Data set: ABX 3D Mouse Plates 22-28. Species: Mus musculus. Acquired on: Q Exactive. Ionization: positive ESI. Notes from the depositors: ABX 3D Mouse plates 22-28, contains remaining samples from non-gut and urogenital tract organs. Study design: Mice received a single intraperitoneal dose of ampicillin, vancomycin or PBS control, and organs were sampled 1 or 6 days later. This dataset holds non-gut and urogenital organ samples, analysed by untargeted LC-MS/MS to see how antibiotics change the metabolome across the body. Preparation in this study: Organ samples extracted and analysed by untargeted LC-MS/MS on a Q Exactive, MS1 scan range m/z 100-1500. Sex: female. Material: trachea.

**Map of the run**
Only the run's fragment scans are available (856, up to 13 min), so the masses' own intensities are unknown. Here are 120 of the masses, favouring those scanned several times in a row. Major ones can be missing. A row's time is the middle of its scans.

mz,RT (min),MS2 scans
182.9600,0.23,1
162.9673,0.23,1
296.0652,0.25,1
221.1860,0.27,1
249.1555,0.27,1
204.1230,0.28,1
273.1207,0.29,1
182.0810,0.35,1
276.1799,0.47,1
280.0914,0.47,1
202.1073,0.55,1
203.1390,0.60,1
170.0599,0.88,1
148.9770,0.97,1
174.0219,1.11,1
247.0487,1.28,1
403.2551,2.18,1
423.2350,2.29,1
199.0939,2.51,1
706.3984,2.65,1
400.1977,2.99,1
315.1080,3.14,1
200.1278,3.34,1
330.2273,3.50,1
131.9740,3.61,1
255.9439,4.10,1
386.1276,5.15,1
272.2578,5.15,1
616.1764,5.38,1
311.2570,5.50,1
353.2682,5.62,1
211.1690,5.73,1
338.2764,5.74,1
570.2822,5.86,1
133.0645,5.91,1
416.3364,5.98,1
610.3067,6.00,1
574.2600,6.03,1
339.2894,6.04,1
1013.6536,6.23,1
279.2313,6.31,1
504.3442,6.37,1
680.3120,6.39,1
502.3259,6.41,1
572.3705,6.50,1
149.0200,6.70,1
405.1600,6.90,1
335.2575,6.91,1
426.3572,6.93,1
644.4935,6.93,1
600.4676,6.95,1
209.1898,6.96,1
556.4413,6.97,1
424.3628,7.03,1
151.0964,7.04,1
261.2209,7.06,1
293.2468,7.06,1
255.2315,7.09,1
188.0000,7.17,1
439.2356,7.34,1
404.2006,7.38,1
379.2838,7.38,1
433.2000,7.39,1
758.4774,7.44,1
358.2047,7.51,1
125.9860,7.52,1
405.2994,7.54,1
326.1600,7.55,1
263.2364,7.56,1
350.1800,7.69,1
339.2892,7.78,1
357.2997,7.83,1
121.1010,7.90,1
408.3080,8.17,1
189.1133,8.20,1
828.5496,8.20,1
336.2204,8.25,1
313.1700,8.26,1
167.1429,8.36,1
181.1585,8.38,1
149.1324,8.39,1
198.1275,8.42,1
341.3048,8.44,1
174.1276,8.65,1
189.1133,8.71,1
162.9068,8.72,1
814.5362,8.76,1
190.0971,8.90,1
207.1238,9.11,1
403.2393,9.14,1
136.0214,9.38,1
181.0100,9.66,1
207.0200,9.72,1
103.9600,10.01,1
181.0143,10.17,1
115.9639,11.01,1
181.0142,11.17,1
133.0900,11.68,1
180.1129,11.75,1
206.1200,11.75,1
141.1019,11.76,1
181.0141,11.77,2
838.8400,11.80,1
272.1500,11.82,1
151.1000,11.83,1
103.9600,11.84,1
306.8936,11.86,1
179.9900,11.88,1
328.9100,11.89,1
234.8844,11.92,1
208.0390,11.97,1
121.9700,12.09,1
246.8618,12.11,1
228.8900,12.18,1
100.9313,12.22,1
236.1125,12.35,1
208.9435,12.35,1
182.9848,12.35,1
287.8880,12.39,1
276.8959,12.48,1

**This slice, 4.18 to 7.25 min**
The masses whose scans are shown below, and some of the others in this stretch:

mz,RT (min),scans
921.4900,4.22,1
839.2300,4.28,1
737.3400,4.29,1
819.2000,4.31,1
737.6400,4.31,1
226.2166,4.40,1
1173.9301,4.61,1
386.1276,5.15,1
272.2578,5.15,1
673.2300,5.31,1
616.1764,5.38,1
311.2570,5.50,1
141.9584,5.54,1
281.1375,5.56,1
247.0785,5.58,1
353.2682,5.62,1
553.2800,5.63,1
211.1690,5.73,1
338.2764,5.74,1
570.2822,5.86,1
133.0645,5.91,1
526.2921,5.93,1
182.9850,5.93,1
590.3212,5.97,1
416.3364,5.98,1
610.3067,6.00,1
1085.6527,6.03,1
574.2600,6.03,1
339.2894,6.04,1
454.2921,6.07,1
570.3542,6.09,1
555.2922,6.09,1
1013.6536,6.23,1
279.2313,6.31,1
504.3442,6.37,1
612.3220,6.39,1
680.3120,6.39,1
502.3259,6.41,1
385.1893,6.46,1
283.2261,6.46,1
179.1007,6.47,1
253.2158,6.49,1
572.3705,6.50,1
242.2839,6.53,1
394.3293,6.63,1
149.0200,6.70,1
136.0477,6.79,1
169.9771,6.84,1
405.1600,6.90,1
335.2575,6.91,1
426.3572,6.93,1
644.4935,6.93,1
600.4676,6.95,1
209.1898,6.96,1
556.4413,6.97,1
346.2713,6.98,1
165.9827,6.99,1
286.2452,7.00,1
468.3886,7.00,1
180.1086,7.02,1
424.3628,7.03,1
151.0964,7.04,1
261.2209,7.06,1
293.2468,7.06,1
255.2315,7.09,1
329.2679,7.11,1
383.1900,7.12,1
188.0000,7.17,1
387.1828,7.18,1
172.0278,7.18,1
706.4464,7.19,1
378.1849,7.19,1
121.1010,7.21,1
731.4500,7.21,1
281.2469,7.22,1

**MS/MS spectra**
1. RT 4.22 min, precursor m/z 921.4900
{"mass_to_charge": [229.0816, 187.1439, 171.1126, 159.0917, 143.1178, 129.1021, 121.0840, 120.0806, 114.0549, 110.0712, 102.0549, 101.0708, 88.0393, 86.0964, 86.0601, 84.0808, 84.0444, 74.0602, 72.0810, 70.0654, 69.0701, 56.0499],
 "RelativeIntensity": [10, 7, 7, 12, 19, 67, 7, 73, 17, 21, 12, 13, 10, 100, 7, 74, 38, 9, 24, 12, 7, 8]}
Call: Small ions: 129.1021 C6H13N2O+, 120.0806 C8H10N+, 86.0964 C5H12N+, 84.0808 C5H10N+, 84.0444 C4H6NO+. No confident formula. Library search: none.

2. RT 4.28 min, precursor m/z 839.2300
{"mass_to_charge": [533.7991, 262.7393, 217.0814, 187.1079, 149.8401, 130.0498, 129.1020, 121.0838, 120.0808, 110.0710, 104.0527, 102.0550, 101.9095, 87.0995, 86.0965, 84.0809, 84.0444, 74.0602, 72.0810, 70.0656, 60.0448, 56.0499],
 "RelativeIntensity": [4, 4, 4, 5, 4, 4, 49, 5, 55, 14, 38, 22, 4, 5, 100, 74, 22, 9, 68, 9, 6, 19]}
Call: Small ions: 129.1020 C6H13N2O+, 120.0808 C8H10N+, 86.0965 C5H12N+, 84.0809 C5H10N+, 72.0810 C4H10N+. No confident formula. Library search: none.

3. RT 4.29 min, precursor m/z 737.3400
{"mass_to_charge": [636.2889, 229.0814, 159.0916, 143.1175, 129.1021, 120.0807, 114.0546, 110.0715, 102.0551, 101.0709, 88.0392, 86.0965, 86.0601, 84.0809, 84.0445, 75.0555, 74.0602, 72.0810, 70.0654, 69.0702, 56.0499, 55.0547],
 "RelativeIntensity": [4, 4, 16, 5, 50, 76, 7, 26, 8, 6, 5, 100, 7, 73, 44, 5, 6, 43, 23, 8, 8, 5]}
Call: Small ions: 129.1021 C6H13N2O+, 120.0807 C8H10N+, 86.0965 C5H12N+, 84.0809 C5H10N+, 84.0445 C4H6NO+. No confident formula. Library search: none.

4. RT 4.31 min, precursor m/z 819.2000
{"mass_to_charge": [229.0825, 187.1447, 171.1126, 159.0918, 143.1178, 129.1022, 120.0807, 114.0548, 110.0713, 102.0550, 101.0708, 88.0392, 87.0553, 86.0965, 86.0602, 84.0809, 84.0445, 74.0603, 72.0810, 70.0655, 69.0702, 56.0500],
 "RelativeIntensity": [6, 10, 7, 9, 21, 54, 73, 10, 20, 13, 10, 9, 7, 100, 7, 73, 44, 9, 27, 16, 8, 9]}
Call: Small ions: 129.1022 C6H13N2O+, 120.0807 C8H10N+, 86.0965 C5H12N+, 84.0809 C5H10N+, 84.0445 C4H6NO+. No confident formula. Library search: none.

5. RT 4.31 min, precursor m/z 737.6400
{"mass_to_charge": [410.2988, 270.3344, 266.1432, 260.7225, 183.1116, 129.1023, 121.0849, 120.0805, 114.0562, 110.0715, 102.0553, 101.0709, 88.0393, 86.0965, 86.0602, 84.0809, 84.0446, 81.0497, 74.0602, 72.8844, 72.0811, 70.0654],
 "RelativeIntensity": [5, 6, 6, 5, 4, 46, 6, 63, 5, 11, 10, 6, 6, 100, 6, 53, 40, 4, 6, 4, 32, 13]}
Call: Small ions: 129.1023 C6H13N2O+, 120.0805 C8H10N+, 86.0965 C5H12N+, 84.0809 C5H10N+, 84.0446 C4H6NO+. No confident formula. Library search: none.

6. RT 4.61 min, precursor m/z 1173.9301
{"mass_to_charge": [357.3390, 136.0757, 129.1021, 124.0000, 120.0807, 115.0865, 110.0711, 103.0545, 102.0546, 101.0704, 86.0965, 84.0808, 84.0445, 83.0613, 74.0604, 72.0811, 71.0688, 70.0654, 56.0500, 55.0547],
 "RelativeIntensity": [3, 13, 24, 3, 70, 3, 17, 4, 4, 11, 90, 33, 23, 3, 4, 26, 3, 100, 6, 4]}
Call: Small ions: 120.0807 C8H10N+, 86.0965 C5H12N+, 84.0808 C5H10N+, 72.0811 C4H10N+, 70.0654 C4H8N+. No confident formula. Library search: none.

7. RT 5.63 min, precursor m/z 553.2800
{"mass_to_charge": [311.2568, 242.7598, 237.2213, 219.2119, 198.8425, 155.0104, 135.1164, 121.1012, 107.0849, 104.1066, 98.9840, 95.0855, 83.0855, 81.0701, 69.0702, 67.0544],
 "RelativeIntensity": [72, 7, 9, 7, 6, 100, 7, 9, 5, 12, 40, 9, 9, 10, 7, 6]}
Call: Small ions: 121.1012 C9H13+, 104.1066 C5H14NO+, 95.0855 C7H11+, 83.0855 C6H11+, 81.0701 C6H9+. No confident formula. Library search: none.

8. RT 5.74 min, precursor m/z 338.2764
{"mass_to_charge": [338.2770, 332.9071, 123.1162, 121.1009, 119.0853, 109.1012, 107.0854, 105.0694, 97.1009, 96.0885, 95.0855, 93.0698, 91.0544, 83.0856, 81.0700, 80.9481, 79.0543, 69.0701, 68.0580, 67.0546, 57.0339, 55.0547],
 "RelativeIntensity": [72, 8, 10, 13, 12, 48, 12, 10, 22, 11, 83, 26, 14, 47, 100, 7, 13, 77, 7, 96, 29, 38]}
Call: A weak lead: MG 18:2, C21H38O4, [M+H-H2O]+. The selected precursor is its M+1 isotope peak.

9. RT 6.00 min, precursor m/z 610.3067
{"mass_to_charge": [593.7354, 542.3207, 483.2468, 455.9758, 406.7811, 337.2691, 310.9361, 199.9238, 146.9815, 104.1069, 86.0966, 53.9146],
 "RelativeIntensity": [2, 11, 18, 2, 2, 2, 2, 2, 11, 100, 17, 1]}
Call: Small ions: 104.1069 C5H14NO+, 86.0966 C5H12N+. No confident formula. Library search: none.

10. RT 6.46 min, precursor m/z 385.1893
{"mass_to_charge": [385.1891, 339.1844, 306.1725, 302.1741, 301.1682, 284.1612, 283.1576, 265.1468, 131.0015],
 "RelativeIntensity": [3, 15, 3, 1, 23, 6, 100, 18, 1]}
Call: Mass differences fit CH2O2 to 339.1844. Candidate ion formulas, none certain: C17H29N4O4S+ 0.33. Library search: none.

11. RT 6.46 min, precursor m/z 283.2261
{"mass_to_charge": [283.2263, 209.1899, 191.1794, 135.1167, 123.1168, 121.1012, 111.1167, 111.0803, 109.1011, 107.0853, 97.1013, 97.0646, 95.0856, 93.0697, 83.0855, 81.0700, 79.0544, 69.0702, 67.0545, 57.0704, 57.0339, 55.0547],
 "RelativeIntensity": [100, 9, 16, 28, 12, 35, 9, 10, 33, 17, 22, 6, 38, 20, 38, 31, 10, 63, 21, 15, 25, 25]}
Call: Assigned ions: 95.0856 C7H11+, 83.0855 C6H11+, 69.0702 C5H9+. A weak lead: MG 14:1, C17H32O4, [M+H-H2O]+.

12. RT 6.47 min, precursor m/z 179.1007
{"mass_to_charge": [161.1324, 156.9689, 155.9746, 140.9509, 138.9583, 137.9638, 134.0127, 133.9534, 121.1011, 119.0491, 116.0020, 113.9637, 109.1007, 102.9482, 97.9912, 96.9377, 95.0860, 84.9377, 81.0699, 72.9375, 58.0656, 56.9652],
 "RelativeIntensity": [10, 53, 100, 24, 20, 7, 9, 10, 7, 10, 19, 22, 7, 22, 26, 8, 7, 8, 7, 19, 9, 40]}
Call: No confident formula. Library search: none.

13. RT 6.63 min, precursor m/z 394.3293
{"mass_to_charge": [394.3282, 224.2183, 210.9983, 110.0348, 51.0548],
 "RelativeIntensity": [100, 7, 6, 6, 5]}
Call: Ion formula probably C22H45NNaO3+. Another ion of the same compound would help confirm this.

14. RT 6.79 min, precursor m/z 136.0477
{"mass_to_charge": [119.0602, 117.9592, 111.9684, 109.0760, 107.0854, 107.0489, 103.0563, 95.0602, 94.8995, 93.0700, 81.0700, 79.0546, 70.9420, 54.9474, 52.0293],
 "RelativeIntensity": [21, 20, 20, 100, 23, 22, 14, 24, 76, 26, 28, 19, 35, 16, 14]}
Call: Small ions: 81.0700 C6H9+. No confident formula. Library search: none.

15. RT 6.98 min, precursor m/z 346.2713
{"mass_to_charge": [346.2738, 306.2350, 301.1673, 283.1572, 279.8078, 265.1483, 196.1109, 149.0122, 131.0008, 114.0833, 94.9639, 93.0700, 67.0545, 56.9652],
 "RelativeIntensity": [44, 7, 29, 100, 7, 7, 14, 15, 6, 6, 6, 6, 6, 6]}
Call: Composition C20H37NNaO2+; not identified further. Another ion of the same compound would help confirm this. Much of the strong signal is not assigned to this ion.

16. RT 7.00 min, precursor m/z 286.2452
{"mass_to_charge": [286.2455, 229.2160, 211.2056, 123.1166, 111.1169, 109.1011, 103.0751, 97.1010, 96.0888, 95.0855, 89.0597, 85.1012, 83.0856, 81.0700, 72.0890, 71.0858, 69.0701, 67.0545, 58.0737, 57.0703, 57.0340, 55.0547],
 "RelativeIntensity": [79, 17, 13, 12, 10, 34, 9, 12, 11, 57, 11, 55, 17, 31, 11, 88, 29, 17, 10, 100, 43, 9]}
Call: Small ions: 85.1012 C6H13+, 81.0700 C6H9+, 71.0858 C5H11+, 57.0703 C4H9+, 57.0340 C3H5O+. No confident formula. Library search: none.

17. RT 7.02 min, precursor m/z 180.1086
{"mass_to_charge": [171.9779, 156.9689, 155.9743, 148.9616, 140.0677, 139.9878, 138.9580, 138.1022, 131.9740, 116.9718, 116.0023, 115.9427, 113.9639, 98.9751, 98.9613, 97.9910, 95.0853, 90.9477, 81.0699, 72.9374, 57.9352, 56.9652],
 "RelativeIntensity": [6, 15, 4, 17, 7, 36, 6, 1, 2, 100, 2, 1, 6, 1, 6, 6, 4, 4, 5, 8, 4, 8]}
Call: Reads as inorganic or metal-containing ion.

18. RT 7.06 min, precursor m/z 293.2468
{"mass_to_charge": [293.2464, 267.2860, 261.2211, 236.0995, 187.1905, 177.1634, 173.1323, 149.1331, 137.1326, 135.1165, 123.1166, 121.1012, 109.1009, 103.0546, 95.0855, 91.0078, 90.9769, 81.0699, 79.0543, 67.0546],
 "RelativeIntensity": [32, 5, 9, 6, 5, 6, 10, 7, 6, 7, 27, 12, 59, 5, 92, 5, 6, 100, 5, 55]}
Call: Composition C19H33O2+; not identified further. Likely class: Fatty Acyls.

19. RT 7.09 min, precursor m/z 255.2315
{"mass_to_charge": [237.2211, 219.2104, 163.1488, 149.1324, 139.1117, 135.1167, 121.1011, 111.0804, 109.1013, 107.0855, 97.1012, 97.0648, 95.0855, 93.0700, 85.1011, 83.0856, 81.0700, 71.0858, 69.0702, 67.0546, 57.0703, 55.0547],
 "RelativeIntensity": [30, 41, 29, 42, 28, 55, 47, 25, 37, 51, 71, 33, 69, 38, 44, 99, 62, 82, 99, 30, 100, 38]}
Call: Composition C16H31O2+; not identified further. Likely class: Fatty Acyls.

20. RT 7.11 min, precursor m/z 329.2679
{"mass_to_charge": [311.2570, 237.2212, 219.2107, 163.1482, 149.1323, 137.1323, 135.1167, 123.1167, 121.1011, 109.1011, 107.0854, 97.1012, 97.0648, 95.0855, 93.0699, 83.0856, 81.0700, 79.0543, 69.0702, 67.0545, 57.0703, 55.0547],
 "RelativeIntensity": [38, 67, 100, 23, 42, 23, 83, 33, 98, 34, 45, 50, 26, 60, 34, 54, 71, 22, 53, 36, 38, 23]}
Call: C19H37O4+; most likely C19H36O4 as [M+H]+. No structure assigned. Likely class: Glycerolipids.

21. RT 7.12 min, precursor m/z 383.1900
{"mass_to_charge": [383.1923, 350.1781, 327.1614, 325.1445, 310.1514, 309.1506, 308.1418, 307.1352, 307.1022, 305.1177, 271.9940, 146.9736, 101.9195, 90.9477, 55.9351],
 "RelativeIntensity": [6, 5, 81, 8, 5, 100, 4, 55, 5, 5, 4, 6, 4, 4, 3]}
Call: Likely iron adduct ion: FeC14H37N3O3S+.

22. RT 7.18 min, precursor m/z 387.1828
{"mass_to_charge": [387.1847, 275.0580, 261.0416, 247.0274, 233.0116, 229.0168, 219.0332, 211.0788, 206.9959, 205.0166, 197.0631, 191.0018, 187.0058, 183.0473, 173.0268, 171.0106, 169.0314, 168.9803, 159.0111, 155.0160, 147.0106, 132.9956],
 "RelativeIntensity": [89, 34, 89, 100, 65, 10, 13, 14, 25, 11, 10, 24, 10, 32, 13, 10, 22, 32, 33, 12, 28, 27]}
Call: Candidate ion formulas, none certain: C19H31O6S+ 0.82. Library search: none.

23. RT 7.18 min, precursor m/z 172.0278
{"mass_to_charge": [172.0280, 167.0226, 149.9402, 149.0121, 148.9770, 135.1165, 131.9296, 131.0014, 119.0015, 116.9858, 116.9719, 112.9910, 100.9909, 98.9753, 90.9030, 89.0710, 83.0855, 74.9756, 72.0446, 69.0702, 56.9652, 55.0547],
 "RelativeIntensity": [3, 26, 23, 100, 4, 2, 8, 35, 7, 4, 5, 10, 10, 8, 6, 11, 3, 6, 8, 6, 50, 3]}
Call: Likely calcium adduct ion: CaC6H9N2Na+.

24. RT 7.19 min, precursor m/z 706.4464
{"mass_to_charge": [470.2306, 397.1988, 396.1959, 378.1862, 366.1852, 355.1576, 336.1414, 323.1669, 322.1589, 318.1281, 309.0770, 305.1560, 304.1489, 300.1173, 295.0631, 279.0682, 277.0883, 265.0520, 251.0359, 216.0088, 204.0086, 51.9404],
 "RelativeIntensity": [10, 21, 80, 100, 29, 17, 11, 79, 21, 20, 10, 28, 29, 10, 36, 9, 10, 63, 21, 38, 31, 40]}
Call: No confident formula. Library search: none.

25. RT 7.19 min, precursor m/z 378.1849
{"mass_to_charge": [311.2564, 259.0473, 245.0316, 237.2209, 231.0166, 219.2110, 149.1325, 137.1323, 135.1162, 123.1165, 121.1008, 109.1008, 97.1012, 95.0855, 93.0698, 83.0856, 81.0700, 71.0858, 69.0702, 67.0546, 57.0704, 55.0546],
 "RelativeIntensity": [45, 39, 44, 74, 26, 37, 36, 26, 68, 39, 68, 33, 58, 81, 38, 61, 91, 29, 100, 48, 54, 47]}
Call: Small ions: 135.1162 C10H15+, 121.1008 C9H13+, 95.0855 C7H11+, 81.0700 C6H9+, 69.0702 C5H9+. Candidate ion formulas, none certain: C27H24NO+ 0.45. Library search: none.

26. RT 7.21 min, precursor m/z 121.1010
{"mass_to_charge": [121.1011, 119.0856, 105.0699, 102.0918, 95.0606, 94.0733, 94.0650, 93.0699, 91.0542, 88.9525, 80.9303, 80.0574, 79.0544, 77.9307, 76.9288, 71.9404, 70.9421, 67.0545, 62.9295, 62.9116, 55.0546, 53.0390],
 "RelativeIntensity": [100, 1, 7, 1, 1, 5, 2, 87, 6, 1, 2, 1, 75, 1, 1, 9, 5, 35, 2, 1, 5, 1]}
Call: Fragment formulas: 105.0699 C8H9+, 93.0699 C7H9+, 91.0542 C7H7+, 79.0544 C6H7+, 67.0545 C5H7+, 55.0546 C4H7+. Composition C9H13+; not identified further.

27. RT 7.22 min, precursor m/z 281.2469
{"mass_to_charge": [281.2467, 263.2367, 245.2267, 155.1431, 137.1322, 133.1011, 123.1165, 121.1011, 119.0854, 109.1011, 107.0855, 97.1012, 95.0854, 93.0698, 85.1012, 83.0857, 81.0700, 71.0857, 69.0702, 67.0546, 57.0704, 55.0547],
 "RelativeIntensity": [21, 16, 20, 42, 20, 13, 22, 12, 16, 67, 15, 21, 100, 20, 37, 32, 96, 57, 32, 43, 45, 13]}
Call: Composition C18H33O2+; not identified further.

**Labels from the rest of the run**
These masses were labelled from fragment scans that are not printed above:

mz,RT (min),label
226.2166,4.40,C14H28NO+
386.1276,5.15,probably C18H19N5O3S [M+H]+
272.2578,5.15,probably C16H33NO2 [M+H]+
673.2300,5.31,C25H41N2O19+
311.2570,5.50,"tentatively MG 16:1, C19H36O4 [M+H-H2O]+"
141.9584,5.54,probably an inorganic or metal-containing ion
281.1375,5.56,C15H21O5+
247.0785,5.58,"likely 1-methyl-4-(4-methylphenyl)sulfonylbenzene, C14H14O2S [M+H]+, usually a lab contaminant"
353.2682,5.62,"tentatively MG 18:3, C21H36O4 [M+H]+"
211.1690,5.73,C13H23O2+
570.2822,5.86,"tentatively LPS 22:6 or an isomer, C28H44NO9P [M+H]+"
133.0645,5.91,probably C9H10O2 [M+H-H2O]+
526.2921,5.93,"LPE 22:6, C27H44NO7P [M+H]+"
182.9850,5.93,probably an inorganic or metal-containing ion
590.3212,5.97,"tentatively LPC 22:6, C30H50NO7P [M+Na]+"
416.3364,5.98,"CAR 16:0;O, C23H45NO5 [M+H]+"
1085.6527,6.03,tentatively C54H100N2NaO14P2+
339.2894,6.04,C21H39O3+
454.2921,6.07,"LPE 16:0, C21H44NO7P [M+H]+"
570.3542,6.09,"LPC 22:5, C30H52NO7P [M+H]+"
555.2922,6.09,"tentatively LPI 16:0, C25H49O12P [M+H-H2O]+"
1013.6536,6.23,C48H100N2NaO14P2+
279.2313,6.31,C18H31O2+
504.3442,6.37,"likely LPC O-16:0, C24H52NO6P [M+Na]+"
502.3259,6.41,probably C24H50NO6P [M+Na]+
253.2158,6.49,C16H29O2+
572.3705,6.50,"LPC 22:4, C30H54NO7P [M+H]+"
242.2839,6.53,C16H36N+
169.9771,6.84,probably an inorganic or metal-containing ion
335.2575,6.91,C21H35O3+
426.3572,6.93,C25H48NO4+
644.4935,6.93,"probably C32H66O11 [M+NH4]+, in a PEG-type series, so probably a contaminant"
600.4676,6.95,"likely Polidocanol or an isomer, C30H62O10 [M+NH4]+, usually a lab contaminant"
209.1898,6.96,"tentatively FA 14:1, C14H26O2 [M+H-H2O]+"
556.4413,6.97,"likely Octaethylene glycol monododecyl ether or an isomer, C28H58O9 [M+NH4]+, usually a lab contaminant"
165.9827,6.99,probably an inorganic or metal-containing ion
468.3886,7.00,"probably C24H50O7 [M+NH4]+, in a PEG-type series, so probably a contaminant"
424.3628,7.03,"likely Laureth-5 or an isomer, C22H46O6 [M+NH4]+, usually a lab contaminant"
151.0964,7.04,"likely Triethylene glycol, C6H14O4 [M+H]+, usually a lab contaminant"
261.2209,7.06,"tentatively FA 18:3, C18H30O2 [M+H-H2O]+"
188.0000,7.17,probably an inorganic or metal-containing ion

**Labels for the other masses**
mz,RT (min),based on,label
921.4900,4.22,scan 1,unknown
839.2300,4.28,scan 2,unknown
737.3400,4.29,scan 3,unknown
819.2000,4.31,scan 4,unknown
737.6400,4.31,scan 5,unknown
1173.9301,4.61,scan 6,unknown
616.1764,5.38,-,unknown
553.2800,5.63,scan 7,unknown
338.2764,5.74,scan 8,perhaps an isotope peak of C21H37O3+
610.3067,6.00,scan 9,unknown
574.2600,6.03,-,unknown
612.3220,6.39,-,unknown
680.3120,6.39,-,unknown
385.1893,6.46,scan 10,unknown
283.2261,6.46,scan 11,"tentatively MG 14:1, C17H32O4 [M+H-H2O]+"
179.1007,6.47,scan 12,unknown
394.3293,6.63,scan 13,tentatively C22H45NNaO3+
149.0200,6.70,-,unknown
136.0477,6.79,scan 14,unknown
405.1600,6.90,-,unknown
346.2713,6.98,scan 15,probably C20H37NNaO2+ (the spectrum may be mixed)
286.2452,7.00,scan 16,unknown
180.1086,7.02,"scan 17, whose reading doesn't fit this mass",unknown
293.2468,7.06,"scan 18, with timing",probably [M+H-2H2O]+ of the molecule that gives 329.2679 (C19H36O4)
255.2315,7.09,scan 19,C16H31O2+
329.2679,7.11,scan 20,probably C19H36O4 [M+H]+
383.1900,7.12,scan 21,probably an iron adduct ion
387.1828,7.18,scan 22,unknown
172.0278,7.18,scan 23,probably a calcium adduct ion
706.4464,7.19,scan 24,unknown
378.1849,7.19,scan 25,unknown
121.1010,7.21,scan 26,C9H13+
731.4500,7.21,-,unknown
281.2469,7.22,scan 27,C18H33O2+

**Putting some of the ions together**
- At 7.11 min, 2 masses probably come from one molecule, C19H36O4: 329.2679 [M+H]+ and 293.2468 [M+H-2H2O]+.